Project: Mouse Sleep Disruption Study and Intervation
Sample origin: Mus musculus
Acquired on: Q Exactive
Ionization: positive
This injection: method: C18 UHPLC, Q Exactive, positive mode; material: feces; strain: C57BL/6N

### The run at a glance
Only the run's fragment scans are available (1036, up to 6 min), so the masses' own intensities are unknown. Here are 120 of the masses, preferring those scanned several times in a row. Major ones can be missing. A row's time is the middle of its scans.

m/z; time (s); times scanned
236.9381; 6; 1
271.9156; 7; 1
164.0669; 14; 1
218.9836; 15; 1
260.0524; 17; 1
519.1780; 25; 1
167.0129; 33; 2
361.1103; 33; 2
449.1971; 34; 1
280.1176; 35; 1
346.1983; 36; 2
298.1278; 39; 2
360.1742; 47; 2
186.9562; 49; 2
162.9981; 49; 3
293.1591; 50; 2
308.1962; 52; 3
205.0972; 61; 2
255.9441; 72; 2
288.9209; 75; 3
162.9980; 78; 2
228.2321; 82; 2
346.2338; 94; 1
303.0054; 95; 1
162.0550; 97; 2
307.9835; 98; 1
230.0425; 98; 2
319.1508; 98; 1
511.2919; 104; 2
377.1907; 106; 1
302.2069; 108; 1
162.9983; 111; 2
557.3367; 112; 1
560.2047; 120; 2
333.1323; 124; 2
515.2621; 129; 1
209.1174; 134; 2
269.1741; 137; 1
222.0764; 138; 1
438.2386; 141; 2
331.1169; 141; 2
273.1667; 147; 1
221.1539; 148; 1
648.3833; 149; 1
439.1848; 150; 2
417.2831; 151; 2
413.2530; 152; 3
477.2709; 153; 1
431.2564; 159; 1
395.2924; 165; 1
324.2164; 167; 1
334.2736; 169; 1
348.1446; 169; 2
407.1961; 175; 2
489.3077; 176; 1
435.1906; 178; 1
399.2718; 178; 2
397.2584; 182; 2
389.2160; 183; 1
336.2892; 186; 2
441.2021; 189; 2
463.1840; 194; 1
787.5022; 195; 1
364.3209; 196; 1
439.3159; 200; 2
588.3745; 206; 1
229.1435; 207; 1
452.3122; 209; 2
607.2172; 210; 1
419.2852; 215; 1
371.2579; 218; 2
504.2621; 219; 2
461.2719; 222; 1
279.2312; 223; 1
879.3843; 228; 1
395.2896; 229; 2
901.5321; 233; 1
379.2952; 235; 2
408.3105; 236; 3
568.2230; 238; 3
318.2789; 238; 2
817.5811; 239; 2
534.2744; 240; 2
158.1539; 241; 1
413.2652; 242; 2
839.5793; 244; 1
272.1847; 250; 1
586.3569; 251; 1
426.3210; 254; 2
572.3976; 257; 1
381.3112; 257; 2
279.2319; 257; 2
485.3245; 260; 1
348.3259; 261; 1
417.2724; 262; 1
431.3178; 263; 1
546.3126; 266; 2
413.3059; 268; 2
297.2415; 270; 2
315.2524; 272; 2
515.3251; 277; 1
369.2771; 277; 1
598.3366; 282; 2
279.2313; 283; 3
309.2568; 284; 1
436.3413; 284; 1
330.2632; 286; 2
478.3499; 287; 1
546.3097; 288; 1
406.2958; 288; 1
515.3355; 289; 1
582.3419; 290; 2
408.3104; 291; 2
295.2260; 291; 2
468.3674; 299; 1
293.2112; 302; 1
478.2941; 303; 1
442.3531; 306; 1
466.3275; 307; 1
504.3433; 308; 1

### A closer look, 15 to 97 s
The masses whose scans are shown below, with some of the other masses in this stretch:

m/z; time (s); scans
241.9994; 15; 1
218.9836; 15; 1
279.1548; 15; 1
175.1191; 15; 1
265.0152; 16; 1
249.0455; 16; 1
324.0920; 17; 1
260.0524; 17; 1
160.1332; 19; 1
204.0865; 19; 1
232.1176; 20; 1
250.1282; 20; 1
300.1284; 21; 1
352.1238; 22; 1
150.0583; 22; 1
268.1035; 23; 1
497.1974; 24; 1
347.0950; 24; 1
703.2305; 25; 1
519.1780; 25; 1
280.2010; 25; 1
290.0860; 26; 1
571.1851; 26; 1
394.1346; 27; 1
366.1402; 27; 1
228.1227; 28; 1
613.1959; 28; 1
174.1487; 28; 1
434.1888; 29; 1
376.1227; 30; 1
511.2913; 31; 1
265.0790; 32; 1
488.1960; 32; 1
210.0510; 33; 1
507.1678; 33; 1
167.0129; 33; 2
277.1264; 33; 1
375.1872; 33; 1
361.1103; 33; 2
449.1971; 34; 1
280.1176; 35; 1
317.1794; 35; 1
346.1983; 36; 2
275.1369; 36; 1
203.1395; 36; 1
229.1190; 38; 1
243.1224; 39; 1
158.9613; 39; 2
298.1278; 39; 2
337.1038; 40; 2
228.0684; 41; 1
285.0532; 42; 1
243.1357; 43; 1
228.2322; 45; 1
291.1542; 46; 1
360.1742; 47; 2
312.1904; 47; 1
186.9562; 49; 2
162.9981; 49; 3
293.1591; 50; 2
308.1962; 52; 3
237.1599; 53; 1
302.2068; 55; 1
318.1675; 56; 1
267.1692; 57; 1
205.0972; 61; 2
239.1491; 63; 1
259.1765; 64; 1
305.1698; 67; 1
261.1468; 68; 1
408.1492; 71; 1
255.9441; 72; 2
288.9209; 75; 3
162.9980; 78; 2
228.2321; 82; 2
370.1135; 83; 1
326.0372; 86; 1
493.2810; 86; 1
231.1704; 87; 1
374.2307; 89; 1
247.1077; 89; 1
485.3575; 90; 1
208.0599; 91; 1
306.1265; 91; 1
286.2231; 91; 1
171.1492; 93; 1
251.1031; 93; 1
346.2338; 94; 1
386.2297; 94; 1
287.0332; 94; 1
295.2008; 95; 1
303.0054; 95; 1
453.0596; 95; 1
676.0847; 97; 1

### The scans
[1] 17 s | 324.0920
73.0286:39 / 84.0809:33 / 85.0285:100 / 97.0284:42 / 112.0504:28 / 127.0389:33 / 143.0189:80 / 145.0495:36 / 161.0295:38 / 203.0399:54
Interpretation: Tentative composition C11H18NO10+.
Fragment ions:
  m/z 145.0495 C6H9O4+
  m/z 127.0389 C6H7O3+
  m/z 97.0284 C5H5O2+
  m/z 85.0285 C4H5O2+
  m/z 84.0809 C5H10N+
  m/z 73.0286 C3H5O2+

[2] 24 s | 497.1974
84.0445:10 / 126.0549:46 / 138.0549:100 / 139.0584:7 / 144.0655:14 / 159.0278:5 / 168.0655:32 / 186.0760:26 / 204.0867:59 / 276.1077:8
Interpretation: Level 2: (NAG)(NAM)-None | C19H32N2O13 | [M+H]+ | CC(=O)NC1C(OC2C(CO)OC(O)C(NC(C)=O)C2OC(C)C(=O)O)OC(CO)C(O)C1O. Compound class: Organic oxygen compounds / Organooxygen compounds.
Fragment ions:
  m/z 276.1077 C11H18NO7+ from *C1C(CO)OC(O)C(NC(C)=O)C1OC(C)C(=O)O
  m/z 204.0867 C8H14NO5+ HexNAc oxonium
  m/z 186.0760 C8H12NO4+
  m/z 168.0655 C8H10NO3+
  m/z 144.0655 C6H10NO3+
  m/z 138.0549 C7H8NO2+
  m/z 126.0549 C6H8NO2+
  m/z 84.0445 C4H6NO+

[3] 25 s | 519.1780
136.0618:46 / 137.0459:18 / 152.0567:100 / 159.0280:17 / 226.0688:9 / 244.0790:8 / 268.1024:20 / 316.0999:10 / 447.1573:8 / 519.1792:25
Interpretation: Comes out with scan 2, and the two masses fit one molecule, C19H32N2O13, as [M+H]+ there and [M+Na]+ here. The ion is then C19H32N2NaO13+.

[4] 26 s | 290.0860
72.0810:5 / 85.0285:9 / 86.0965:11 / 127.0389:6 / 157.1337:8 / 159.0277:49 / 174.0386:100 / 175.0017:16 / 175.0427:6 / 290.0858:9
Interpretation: Ion C10H13N5NaO4+, likely [M+Na]+ of C10H13N5O4; structure open. Likely class: Purine nucleosides.
Fragment ions:
  m/z 290.0858 C10H13N5NaO4+ (precursor)
  m/z 174.0386 C5H5N5NaO+
  m/z 159.0277 C5H4N4NaO+
  m/z 127.0389 C6H7O3+
  m/z 85.0285 C4H5O2+
  m/z 72.0810 C4H10N+

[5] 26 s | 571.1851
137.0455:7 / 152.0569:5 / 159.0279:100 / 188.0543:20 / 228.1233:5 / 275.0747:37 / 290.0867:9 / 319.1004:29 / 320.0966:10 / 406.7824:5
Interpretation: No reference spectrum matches. No confident formula.

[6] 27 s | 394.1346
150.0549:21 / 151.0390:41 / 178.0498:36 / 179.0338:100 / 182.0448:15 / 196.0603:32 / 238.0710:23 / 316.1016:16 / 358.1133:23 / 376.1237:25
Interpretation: [M+H]+ of C15H23NO11; a weak lead is CC(=O)NC1C(O)CC(O)(C(=O)O)OC1C(OC(C)=O)C(O)COC(C)=O or something close to it.
Candidates for C15H23NO11 [M+H]+, with the chance of each:
  0.37 CC(=O)NC1C(O)CC(O)(C(=O)O)OC1C(OC(C)=O)C(O)COC(C)=O
  0.14 CC(=O)NC1C(O)CC(O)(C(=O)O)OC1C(O)C(COC(C)=O)OC(C)=O
  0.06 CC(=O)NC(C(O)CC(=O)C(=O)O)C(O)C(OC(C)=O)C(O)COC(C)=O
  0.04 CC(=O)NC(C(O)CC(=O)C(=O)O)C(O)C(O)C(COC(C)=O)OC(C)=O
  0.39 none of these
Fragment ions:
  m/z 376.1237 C15H22NO10+
  m/z 358.1133 C15H20NO9+
  m/z 316.1016 C13H18NO8+
  m/z 196.0603 C9H10NO4+
  m/z 182.0448 C8H8NO4+
  m/z 179.0338 C9H7O4+
  m/z 178.0498 C9H8NO3+
  m/z 151.0390 C8H7O3+
  m/z 150.0549 C8H8NO2+

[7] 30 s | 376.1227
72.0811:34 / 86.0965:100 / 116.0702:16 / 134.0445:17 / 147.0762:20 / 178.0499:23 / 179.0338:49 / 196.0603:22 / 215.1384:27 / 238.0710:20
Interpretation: Appears at about the same time as scan 6, and the two masses fit one molecule, C15H23NO11, as [M+H]+ there and [M+H-H2O]+ here. So this ion is probably C15H22NO10+.
Fragment ions:
  m/z 238.0710 C11H12NO5+
  m/z 196.0603 C9H10NO4+
  m/z 179.0338 C9H7O4+
  m/z 178.0499 C9H8NO3+
  m/z 134.0445 C4H8NO4+
  m/z 116.0702 C5H10NO2+
  m/z 86.0965 C5H12N+
  m/z 72.0811 C4H10N+

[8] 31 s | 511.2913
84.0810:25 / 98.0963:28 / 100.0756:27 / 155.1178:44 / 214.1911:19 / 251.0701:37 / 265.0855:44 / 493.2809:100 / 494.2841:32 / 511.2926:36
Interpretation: Ion C28H39N4O5+, likely [M+H]+ of C28H38N4O5; structure open.
Fragment ions:
  m/z 511.2926 C28H39N4O5+ (precursor)
  m/z 493.2809 C28H37N4O4+
  m/z 265.0855 C17H13O3+
  m/z 251.0701 C16H11O3+
  m/z 214.1911 C11H24N3O+
  m/z 155.1178 C8H15N2O+
  m/z 100.0756 C5H10NO+
  m/z 98.0963 C6H12N+
  m/z 84.0810 C5H10N+

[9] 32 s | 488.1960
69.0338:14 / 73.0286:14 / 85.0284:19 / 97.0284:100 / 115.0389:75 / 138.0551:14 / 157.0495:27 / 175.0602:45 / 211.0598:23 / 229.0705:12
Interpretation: Ion C18H34NO14+, likely [M+NH4]+ of C18H30O14; structure open. Likely class: Organooxygen compounds.
Fragment ions:
  m/z 229.0705 C10H13O6+
  m/z 211.0598 C10H11O5+
  m/z 175.0602 C7H11O5+
  m/z 157.0495 C7H9O4+
  m/z 115.0389 C5H7O3+
  m/z 97.0284 C5H5O2+
  m/z 85.0284 C4H5O2+
  m/z 73.0286 C3H5O2+
  m/z 69.0338 C4H5O+

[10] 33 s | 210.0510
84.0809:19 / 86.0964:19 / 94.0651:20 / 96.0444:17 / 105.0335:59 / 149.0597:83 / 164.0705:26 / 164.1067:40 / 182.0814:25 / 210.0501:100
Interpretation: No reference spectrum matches. No confident formula. Small ions: 86.0964 C5H12N+, 84.0809 C5H10N+. Possible markers: 86.0964 (leucine or isoleucine immonium), 84.0809 (lysine or pipecolate immonium).

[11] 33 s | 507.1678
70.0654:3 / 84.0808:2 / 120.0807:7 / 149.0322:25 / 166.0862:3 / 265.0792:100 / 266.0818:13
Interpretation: The ion is C20H28N4NaO10+. Likely class: Pyrimidine nucleosides.
Fragment ions:
  m/z 149.0322 C5H6N2NaO2+
  m/z 120.0807 C8H10N+

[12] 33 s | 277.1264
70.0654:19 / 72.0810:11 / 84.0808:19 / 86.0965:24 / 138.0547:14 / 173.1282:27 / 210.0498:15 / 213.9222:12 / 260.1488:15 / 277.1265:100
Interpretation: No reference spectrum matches. No confident formula. Small ions: 86.0965 C5H12N+, 84.0808 C5H10N+, 72.0810 C4H10N+, 70.0654 C4H8N+. Possible markers: 86.0965 (leucine or isoleucine immonium), 84.0808 (lysine or pipecolate immonium), 70.0654 (proline immonium).

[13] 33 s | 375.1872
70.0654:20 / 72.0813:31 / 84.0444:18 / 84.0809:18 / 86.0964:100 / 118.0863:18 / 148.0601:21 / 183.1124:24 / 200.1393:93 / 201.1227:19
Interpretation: [M+H]+ of C15H26N4O7; a weak lead is Leu-Asn-Glu, CC(C)CC(N)C(=O)NC(CC(N)=O)C(=O)NC(CCC(=O)O)C(=O)O or something close to it.
Fragment ions:
  m/z 201.1227 C9H17N2O3+
  m/z 200.1393 C9H18N3O2+
  m/z 183.1124 C9H15N2O2+
  m/z 148.0601 C5H10NO4+
  m/z 118.0863 C5H12NO2+
  m/z 86.0964 C5H12N+
  m/z 84.0809 C5H10N+
  m/z 84.0444 C4H6NO+
  m/z 72.0813 C4H10N+
  m/z 70.0654 C4H8N+

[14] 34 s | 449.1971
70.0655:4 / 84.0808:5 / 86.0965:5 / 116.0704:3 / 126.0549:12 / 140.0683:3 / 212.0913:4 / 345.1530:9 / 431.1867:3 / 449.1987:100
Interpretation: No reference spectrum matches. No confident formula. Losses from the precursor: H2O to 431.1867. Small ions: 116.0704 C5H10NO2+, 86.0965 C5H12N+, 84.0808 C5H10N+, 70.0655 C4H8N+. Possible markers: 86.0965 (leucine or isoleucine immonium), 84.0808 (lysine or pipecolate immonium), 70.0655 (proline immonium).

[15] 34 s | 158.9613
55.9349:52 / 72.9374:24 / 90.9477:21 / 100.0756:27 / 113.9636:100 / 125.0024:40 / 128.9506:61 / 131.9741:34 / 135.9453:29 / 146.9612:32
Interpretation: Reads as salt cluster ion.

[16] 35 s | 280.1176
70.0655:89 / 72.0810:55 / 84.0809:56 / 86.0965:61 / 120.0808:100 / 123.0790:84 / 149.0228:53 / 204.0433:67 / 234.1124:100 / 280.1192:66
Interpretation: Tentative composition C14H18NO5+.
Fragment ions:
  m/z 280.1192 C14H18NO5+ (precursor)
  m/z 234.1124 C13H16NO3+
  m/z 149.0228 C8H5O3+
  m/z 120.0808 C8H10N+
  m/z 86.0965 C5H12N+
  m/z 84.0809 C5H10N+
  m/z 72.0810 C4H10N+
  m/z 70.0655 C4H8N+

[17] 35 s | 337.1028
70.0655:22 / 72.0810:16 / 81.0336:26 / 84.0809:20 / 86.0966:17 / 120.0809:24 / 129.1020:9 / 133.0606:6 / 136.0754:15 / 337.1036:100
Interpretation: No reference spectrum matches. No confident formula. Small ions: 120.0809 C8H10N+, 86.0966 C5H12N+, 84.0809 C5H10N+, 72.0810 C4H10N+, 70.0655 C4H8N+. Possible markers: 120.0809 (phenylalanine immonium), 86.0966 (leucine or isoleucine immonium), 84.0809 (lysine or pipecolate immonium).

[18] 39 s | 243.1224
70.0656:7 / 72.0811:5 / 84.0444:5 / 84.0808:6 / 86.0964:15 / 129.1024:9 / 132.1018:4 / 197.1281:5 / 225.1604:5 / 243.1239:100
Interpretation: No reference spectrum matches. No confident formula. Small ions: 86.0964 C5H12N+, 84.0808 C5H10N+, 84.0444 C4H6NO+, 72.0811 C4H10N+, 70.0656 C4H8N+. Possible markers: 86.0964 (leucine or isoleucine immonium), 84.0808 (lysine or pipecolate immonium), 84.0444 (glutamate or glutamine fragment).

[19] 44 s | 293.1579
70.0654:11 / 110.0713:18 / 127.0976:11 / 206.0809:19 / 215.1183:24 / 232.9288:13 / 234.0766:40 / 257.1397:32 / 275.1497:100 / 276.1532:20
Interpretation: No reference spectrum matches. No confident formula. Small ions: 127.0976 C5H11N4+, 70.0654 C4H8N+.

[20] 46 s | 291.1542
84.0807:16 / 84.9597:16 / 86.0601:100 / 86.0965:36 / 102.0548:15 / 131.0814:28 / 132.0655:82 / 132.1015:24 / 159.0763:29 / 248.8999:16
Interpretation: Ion C12H23N2O6+, likely [M+H]+ of C12H22N2O6; structure open. Likely class: Carboxylic acids and derivatives.
Fragment ions:
  m/z 159.0763 C6H11N2O3+
  m/z 132.1015 C6H14NO2+
  m/z 132.0655 C5H10NO3+
  m/z 131.0814 C5H11N2O2+
  m/z 102.0548 C4H8NO2+
  m/z 86.0965 C5H12N+
  m/z 86.0601 C4H8NO+
  m/z 84.0807 C5H10N+

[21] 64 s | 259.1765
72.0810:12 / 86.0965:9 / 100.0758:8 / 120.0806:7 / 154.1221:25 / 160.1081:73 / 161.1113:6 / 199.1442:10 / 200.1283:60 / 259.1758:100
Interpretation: Ion C11H23N4O3+, likely [M+H]+ of C11H22N4O3; structure open. Likely class: Carboxylic acids and derivatives.
Candidates for C11H22N4O3 [M+H]+, with the chance of each:
  0.19 CC(C)C(NC(=O)CCCCNC(=N)N)C(=O)O (in silico)
  0.81 none of these
Fragment ions:
  m/z 259.1758 C11H23N4O3+ (precursor)
  m/z 200.1283 C10H18NO3+
  m/z 199.1442 C10H19N2O2+
  m/z 160.1081 C6H14N3O2+
  m/z 154.1221 C9H16NO+
  m/z 120.0806 C8H10N+
  m/z 100.0758 C5H10NO+
  m/z 86.0965 C5H12N+
  m/z 72.0810 C4H10N+

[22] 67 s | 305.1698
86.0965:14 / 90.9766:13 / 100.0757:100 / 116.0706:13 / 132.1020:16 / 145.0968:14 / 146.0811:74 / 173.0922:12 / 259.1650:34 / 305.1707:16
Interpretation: Ion C13H25N2O6+, likely [M+H]+ of C13H24N2O6; structure open. Likely class: Carboxylic acids and derivatives.
Candidates for C13H24N2O6 [M+H]+, with the chance of each:
  0.05 CCC(C)C(NC(=O)C(NC(C)C(=O)O)C(C)O)C(=O)O (in silico)
  0.05 CCC(C)C(NC(=O)C(C)NC(C(=O)O)C(C)O)C(=O)O (in silico)
  0.90 none of these
Fragment ions:
  m/z 305.1707 C13H25N2O6+ (precursor)
  m/z 259.1650 C12H23N2O4+
  m/z 173.0922 C7H13N2O3+
  m/z 146.0811 C6H12NO3+
  m/z 145.0968 C6H13N2O2+
  m/z 132.1020 C6H14NO2+
  m/z 116.0706 C5H10NO2+
  m/z 100.0757 C5H10NO+
  m/z 86.0965 C5H12N+

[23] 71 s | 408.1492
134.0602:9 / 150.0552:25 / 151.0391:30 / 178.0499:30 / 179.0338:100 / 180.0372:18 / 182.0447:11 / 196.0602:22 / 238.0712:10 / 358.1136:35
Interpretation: Ion C16H26NO11+, likely [M+H]+ of C16H25NO11; structure open. Likely class: Organooxygen compounds.
Candidates for C16H25NO11 [M+H]+, with the chance of each:
  0.08 COC1(C(=O)O)CC(O)C(NC(C)=O)C(C(OC(C)=O)C(O)COC(C)=O)O1 (in silico)
  0.04 COC1(C(=O)O)CC(OC(C)=O)C(NC(C)=O)C(C(O)C(O)COC(C)=O)O1
  0.88 none of these
Fragment ions:
  m/z 358.1136 C15H20NO9+
  m/z 196.0602 C9H10NO4+
  m/z 182.0447 C8H8NO4+
  m/z 179.0338 C9H7O4+
  m/z 178.0499 C9H8NO3+
  m/z 151.0391 C8H7O3+
  m/z 150.0552 C8H8NO2+
  m/z 134.0602 C8H8NO+

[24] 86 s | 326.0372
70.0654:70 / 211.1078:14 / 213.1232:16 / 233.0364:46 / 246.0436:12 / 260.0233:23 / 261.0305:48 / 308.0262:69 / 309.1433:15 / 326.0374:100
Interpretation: [M+H]+ of C11H11N5O3S2, probably Urothion, CSc1c(C(O)CO)sc2nc3nc(N)[nH]c(=O)c3nc12.
Candidates for C11H11N5O3S2 [M+H]+, with the chance of each:
  0.73 Urothion, CSc1c(C(O)CO)sc2nc3nc(N)[nH]c(=O)c3nc12
  0.27 none of these
Fragment ions:
  m/z 326.0374 C11H12N5O3S2+ (precursor)
  m/z 308.0262 C11H10N5O2S2+
  m/z 261.0305 C10H7N5O2S+•
  m/z 260.0233 C10H6N5O2S+
  m/z 246.0436 C10H8N5OS+
  m/z 233.0364 C9H7N5OS+•
  m/z 70.0654 C4H8N+

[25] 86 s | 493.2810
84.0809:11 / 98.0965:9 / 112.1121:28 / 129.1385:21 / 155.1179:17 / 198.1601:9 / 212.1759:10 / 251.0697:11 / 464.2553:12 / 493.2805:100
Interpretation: [M+H]+ of C28H36N4O4; a weak lead is O=C1C2c3cc(ccc3OC2c2ccc(O)cc2)C2CC(O)=NCCCN1CCCCNCCCN2 or something close to it. Likely class: 2-arylbenzofuran flavonoids.
Candidates for C28H36N4O4 [M+H]+, with the chance of each:
  0.42 O=C1C2c3cc(ccc3OC2c2ccc(O)cc2)C2CC(O)=NCCCN1CCCCNCCCN2
  0.13 O=C1CC2NCCCNCCCCN(CCCN1)C(=O)C1c3c(cccc32)OC1c1ccc(O)cc1
  0.06 O=C1CC2NCCCNCCCCN(CCCN1)C(=O)C=Cc1ccc(O)c(c1)Oc1ccc2cc1
  0.39 none of these
Fragment ions:
  m/z 493.2805 C28H37N4O4+ (precursor)
  m/z 464.2553 C27H34N3O4+
  m/z 251.0697 C16H11O3+
  m/z 212.1759 C11H22N3O+
  m/z 198.1601 C10H20N3O+
  m/z 155.1179 C8H15N2O+
  m/z 129.1385 C7H17N2+
  m/z 112.1121 C7H14N+
  m/z 98.0965 C6H12N+
  m/z 84.0809 C5H10N+

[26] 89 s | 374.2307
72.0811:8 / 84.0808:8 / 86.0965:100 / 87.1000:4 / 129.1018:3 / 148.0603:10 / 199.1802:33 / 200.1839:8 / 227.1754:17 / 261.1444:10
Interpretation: [M+H]+ of C17H31N3O6; a weak lead is Ile-Ile-Glu, CCC(C)C(N)C(=O)NC(C(=O)NC(CCC(=O)O)C(=O)O)C(C)CC or something close to it.
Candidates for C17H31N3O6 [M+H]+, with the chance of each:
  0.17 Ile-Ile-Glu, CCC(C)C(N)C(=O)NC(C(=O)NC(CCC(=O)O)C(=O)O)C(C)CC
  0.10 Leu-Leu-Glu, CC(C)CC(N)C(=O)NC(CC(C)C)C(=O)NC(CCC(=O)O)C(=O)O
  0.07 Ile-Leu-Glu, CCC(C)C(N)C(=O)NC(CC(C)C)C(=O)NC(CCC(=O)O)C(=O)O
  0.05 Leu-Ile-Glu, CCC(C)C(NC(=O)C(N)CC(C)C)C(=O)NC(CCC(=O)O)C(=O)O
  0.61 none of these
Fragment ions:
  m/z 261.1444 C11H21N2O5+
  m/z 227.1754 C12H23N2O2+
  m/z 199.1802 C11H23N2O+
  m/z 148.0603 C5H10NO4+
  m/z 86.0965 C5H12N+
  m/z 84.0808 C5H10N+
  m/z 72.0811 C4H10N+

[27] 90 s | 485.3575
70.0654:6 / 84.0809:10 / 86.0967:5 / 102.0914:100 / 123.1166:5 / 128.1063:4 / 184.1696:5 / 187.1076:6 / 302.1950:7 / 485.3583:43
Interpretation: [M+H]+ of C26H48N2O6, probably CC1(C)CC(OC(=O)CCC(=O)OC2CC(C)(C)N(CCO)C(C)(C)C2)CC(C)(C)N1CCO. Likely class: Piperidines.
Candidates for C26H48N2O6 [M+H]+, with the chance of each:
  0.71 CC1(C)CC(OC(=O)CCC(=O)OC2CC(C)(C)N(CCO)C(C)(C)C2)CC(C)(C)N1CCO
  0.04 CCON1C(C)(C)CC(OC(=O)CCC(=O)OC2CC(C)(C)N(OCC)C(C)(C)C2)CC1(C)C
  0.25 none of these
Fragment ions:
  m/z 485.3583 C26H49N2O6+ (precursor)
  m/z 302.1950 C15H28NO5+ from *OC(=O)CCC(=O)OC1CC(C)(C)N(CCO)C(C)(C)C1
  m/z 187.1076 C8H15N2O3+
  m/z 184.1696 C11H22NO+ from *C1CC(C)(C)N(CCO)C(C)(C)C1
  m/z 123.1166 C9H15+
  m/z 102.0914 C5H12NO+
  m/z 86.0967 C5H12N+
  m/z 84.0809 C5H10N+ tetrahydropyridinium (piperidine type)
  m/z 70.0654 C4H8N+

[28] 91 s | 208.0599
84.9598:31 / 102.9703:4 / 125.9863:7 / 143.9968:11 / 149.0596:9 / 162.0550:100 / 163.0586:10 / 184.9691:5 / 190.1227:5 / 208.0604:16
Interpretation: Ion C10H10NO4+, likely [M+H]+ of C10H9NO4; structure open. This scan alone may not settle the call.
Fragment ions:
  m/z 208.0604 C10H10NO4+ (precursor)
  m/z 162.0550 C9H8NO2+
  m/z 149.0596 C9H9O2+

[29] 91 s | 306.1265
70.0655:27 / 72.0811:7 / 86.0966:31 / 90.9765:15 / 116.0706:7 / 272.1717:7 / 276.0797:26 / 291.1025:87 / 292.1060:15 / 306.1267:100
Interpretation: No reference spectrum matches. Ranked ion formulas (unconfirmed): C15H20N3O2S+, score 0.67. Top candidate: [M+H]+ of C15H19N3O2S. Under C15H20N3O2S+: fragments: 276.0797 C13H14N3O2S+, 116.0706 C5H10NO2+, 86.0966 C5H12N+, 72.0811 C4H10N+, 70.0655 C4H8N+.

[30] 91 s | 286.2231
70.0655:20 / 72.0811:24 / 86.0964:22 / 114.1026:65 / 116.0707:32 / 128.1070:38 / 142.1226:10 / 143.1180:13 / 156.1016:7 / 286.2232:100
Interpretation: Tentative composition C13H28N5O2+.
Candidates for C13H27N5O2 [M+H]+, with the chance of each:
  0.16 CC(=O)NC(CC(C)C)C(=O)NCCCCNC(=N)N (in silico)
  0.84 none of these
Fragment ions:
  m/z 286.2232 C13H28N5O2+ (precursor)
  m/z 156.1016 C8H14NO2+
  m/z 143.1180 C7H15N2O+
  m/z 142.1226 C8H16NO+
  m/z 128.1070 C7H14NO+
  m/z 116.0707 C5H10NO2+
  m/z 114.1026 C5H12N3+
  m/z 86.0964 C5H12N+
  m/z 72.0811 C4H10N+
  m/z 70.0655 C4H8N+

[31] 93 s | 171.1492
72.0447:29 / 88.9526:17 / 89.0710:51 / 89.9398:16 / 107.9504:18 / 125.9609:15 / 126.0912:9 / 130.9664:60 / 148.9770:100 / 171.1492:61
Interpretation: Tentative composition C9H19N2O+. Some main peaks are unassigned, so the spectrum may be mixed.

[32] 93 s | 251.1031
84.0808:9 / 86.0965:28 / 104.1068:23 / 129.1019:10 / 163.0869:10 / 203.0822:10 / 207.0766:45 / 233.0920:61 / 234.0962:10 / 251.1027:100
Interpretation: Ion C12H15N2O4+, likely [M+H]+ of C12H14N2O4; structure open.
Fragment ions:
  m/z 251.1027 C12H15N2O4+ (precursor)
  m/z 233.0920 C12H13N2O3+
  m/z 207.0766 C10H11N2O3+
  m/z 203.0822 C11H11N2O2+
  m/z 163.0869 C9H11N2O+
  m/z 84.0808 C5H10N+

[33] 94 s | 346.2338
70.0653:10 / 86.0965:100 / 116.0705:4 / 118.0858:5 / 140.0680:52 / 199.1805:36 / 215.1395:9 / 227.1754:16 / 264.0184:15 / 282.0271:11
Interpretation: Ion C16H32N3O5+, likely [M+H]+ of C16H31N3O5; structure open. Likely class: Polypeptides.
Fragment ions:
  m/z 227.1754 C12H23N2O2+
  m/z 215.1395 C10H19N2O3+
  m/z 199.1805 C11H23N2O+
  m/z 118.0858 C5H12NO2+
  m/z 116.0705 C5H10NO2+
  m/z 86.0965 C5H12N+
  m/z 70.0653 C4H8N+

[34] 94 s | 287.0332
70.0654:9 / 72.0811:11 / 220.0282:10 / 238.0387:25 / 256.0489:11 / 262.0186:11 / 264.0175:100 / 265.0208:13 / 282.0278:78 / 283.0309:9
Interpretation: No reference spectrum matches. No confident formula. Small ions: 72.0811 C4H10N+, 70.0654 C4H8N+.

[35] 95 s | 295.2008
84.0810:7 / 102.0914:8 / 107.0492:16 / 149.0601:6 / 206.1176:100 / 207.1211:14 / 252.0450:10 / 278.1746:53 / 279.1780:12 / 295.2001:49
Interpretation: The ion is C16H27N2O3+.
Fragment ions:
  m/z 295.2001 C16H27N2O3+ (precursor)
  m/z 278.1746 C16H24NO3+
  m/z 206.1176 C12H16NO2+
  m/z 149.0601 C9H9O2+
  m/z 107.0492 C7H7O+
  m/z 102.0914 C5H12NO+
  m/z 84.0810 C5H10N+

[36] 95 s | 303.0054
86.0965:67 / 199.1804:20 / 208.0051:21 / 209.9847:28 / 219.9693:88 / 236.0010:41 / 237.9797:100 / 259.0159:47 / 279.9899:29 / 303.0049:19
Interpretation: Reads as iron adduct ion (FeC12H11N2O4+).

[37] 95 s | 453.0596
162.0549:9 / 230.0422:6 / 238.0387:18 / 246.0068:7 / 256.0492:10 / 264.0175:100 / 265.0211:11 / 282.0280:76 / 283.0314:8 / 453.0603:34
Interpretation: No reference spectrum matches. Ranked ion formulas (unconfirmed): C18H17N2O10S+, score 0.63. Top candidate: [M+H]+ of C18H16N2O10S. Under C18H17N2O10S+: assigned ions: 282.0280 C8H12NO8S+, 264.0175 C8H10NO7S+, 246.0068 C8H8NO6S+, 162.0549 C9H8NO2+.

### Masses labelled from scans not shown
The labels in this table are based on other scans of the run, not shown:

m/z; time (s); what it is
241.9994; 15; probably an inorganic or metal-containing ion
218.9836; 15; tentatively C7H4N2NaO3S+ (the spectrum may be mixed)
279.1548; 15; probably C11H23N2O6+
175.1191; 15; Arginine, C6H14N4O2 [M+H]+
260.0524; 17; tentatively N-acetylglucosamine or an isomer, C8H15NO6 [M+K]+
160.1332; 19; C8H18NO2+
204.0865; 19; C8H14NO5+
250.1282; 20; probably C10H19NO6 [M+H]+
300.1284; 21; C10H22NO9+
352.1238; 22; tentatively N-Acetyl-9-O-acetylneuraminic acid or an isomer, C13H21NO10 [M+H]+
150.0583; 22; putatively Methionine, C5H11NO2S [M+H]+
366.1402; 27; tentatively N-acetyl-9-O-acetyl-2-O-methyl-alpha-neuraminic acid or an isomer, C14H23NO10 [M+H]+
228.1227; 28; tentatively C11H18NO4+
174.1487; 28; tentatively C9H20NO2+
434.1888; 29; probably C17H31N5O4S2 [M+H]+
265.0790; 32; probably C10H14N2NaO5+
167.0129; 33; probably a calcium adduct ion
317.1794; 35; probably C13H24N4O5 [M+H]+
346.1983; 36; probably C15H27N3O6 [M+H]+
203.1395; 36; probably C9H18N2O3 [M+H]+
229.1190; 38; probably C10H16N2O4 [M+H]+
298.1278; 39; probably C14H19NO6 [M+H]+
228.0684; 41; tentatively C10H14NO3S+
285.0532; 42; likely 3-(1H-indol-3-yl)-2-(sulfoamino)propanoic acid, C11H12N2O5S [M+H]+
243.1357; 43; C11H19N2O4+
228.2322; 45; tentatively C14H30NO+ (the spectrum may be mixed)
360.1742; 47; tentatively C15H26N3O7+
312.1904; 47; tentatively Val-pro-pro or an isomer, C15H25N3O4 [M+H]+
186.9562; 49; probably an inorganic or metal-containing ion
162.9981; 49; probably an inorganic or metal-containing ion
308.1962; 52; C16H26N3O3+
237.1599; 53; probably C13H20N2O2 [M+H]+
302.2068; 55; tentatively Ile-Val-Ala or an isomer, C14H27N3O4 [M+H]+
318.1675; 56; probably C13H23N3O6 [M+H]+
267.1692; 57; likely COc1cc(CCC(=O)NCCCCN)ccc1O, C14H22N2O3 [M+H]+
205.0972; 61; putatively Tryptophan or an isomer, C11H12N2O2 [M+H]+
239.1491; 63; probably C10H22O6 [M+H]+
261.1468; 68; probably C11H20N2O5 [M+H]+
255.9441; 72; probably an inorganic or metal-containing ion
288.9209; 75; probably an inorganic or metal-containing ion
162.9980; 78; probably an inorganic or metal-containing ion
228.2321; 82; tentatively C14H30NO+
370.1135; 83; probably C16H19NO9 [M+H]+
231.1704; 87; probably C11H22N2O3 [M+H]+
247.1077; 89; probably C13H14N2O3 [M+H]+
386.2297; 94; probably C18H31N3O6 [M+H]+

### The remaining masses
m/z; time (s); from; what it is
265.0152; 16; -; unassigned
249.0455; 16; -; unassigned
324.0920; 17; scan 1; tentatively C11H18NO10+
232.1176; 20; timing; probably [M+H-H2O]+ of the molecule that gives 250.1282 (C10H19NO6)
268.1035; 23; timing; probably [M+H]+ of the molecule that gives 290.0860 (C10H13N5O4)
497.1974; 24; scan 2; putatively (NAG)(NAM)-None, C19H32N2O13 [M+H]+
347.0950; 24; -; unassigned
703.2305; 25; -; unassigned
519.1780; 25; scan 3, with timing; probably [M+Na]+ of the molecule that gives 497.1974 (putatively (NAG)(NAM)-None)
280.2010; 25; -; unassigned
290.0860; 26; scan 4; probably C10H13N5O4 [M+Na]+
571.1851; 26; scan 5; unassigned
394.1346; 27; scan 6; tentatively CC(=O)NC1C(O)CC(O)(C(=O)O)OC1C(OC(C)=O)C(O)COC(C)=O or an isomer, C15H23NO11 [M+H]+
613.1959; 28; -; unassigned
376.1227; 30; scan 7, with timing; probably [M+H-H2O]+ of the molecule that gives 394.1346 (C15H23NO11)
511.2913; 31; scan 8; probably C28H38N4O5 [M+H]+
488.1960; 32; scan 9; probably C18H30O14 [M+NH4]+
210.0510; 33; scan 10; unassigned
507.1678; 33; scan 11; C20H28N4NaO10+
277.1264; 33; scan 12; unassigned
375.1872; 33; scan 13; tentatively Leu-Asn-Glu or an isomer, C15H26N4O7 [M+H]+
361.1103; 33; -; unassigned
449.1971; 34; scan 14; unassigned
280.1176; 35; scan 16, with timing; probably [M+H-H2O]+ of the molecule that gives 298.1278 (C14H19NO6)
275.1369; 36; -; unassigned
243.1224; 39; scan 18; unassigned
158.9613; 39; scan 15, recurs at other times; probably a salt cluster ion (perhaps background, or a peak's tail)
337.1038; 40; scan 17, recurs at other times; unassigned (perhaps background, or a peak's tail)
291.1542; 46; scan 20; probably C12H22N2O6 [M+H]+
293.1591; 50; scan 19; unassigned
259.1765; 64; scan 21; probably C11H22N4O3 [M+H]+
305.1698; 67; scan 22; probably C13H24N2O6 [M+H]+
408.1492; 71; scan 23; probably C16H25NO11 [M+H]+
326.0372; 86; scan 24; likely Urothion, C11H11N5O3S2 [M+H]+
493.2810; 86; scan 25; tentatively O=C1C2c3cc(ccc3OC2c2ccc(O)cc2)C2CC(O)=NCCCN1CCCCNCCCN2 or an isomer, C28H36N4O4 [M+H]+
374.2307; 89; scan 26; tentatively Ile-Ile-Glu or an isomer, C17H31N3O6 [M+H]+
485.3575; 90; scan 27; likely CC1(C)CC(OC(=O)CCC(=O)OC2CC(C)(C)N(CCO)C(C)(C)C2)CC(C)(C)N1CCO, C26H48N2O6 [M+H]+, usually a lab contaminant
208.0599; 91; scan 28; probably C10H9NO4 [M+H]+
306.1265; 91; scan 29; unassigned
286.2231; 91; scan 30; tentatively C13H28N5O2+
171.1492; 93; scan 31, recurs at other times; tentatively C9H19N2O+ (the spectrum may be mixed) (perhaps background, or a peak's tail)
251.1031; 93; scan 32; probably C12H14N2O4 [M+H]+
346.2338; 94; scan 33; probably C16H31N3O5 [M+H]+
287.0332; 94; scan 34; unassigned
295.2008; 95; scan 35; C16H27N2O3+
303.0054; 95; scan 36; probably an iron adduct ion
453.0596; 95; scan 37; unassigned
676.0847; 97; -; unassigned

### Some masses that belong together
- At 20 s, 2 masses probably come from one molecule, C10H19NO6: 250.1282 [M+H]+ and 232.1176 [M+H-H2O]+.
- At 24 s, 2 masses probably come from one molecule, putatively (NAG)(NAM)-None (C19H32N2O13): 497.1974 [M+H]+ and 519.1780 [M+Na]+.
- At 26 s, 2 masses probably come from one molecule, C10H13N5O4: 290.0860 [M+Na]+ and 268.1035 [M+H]+.
- At 27 s, 2 masses probably come from one molecule, tentatively CC(=O)NC1C(O)CC(O)(C(=O)O)OC1C(OC(C)=O)C(O)COC(C)=O or an isomer (C15H23NO11): 394.1346 [M+H]+ and 376.1227 [M+H-H2O]+.
- At 39 s, 2 masses probably come from one molecule, C14H19NO6: 298.1278 [M+H]+ and 280.1176 [M+H-H2O]+.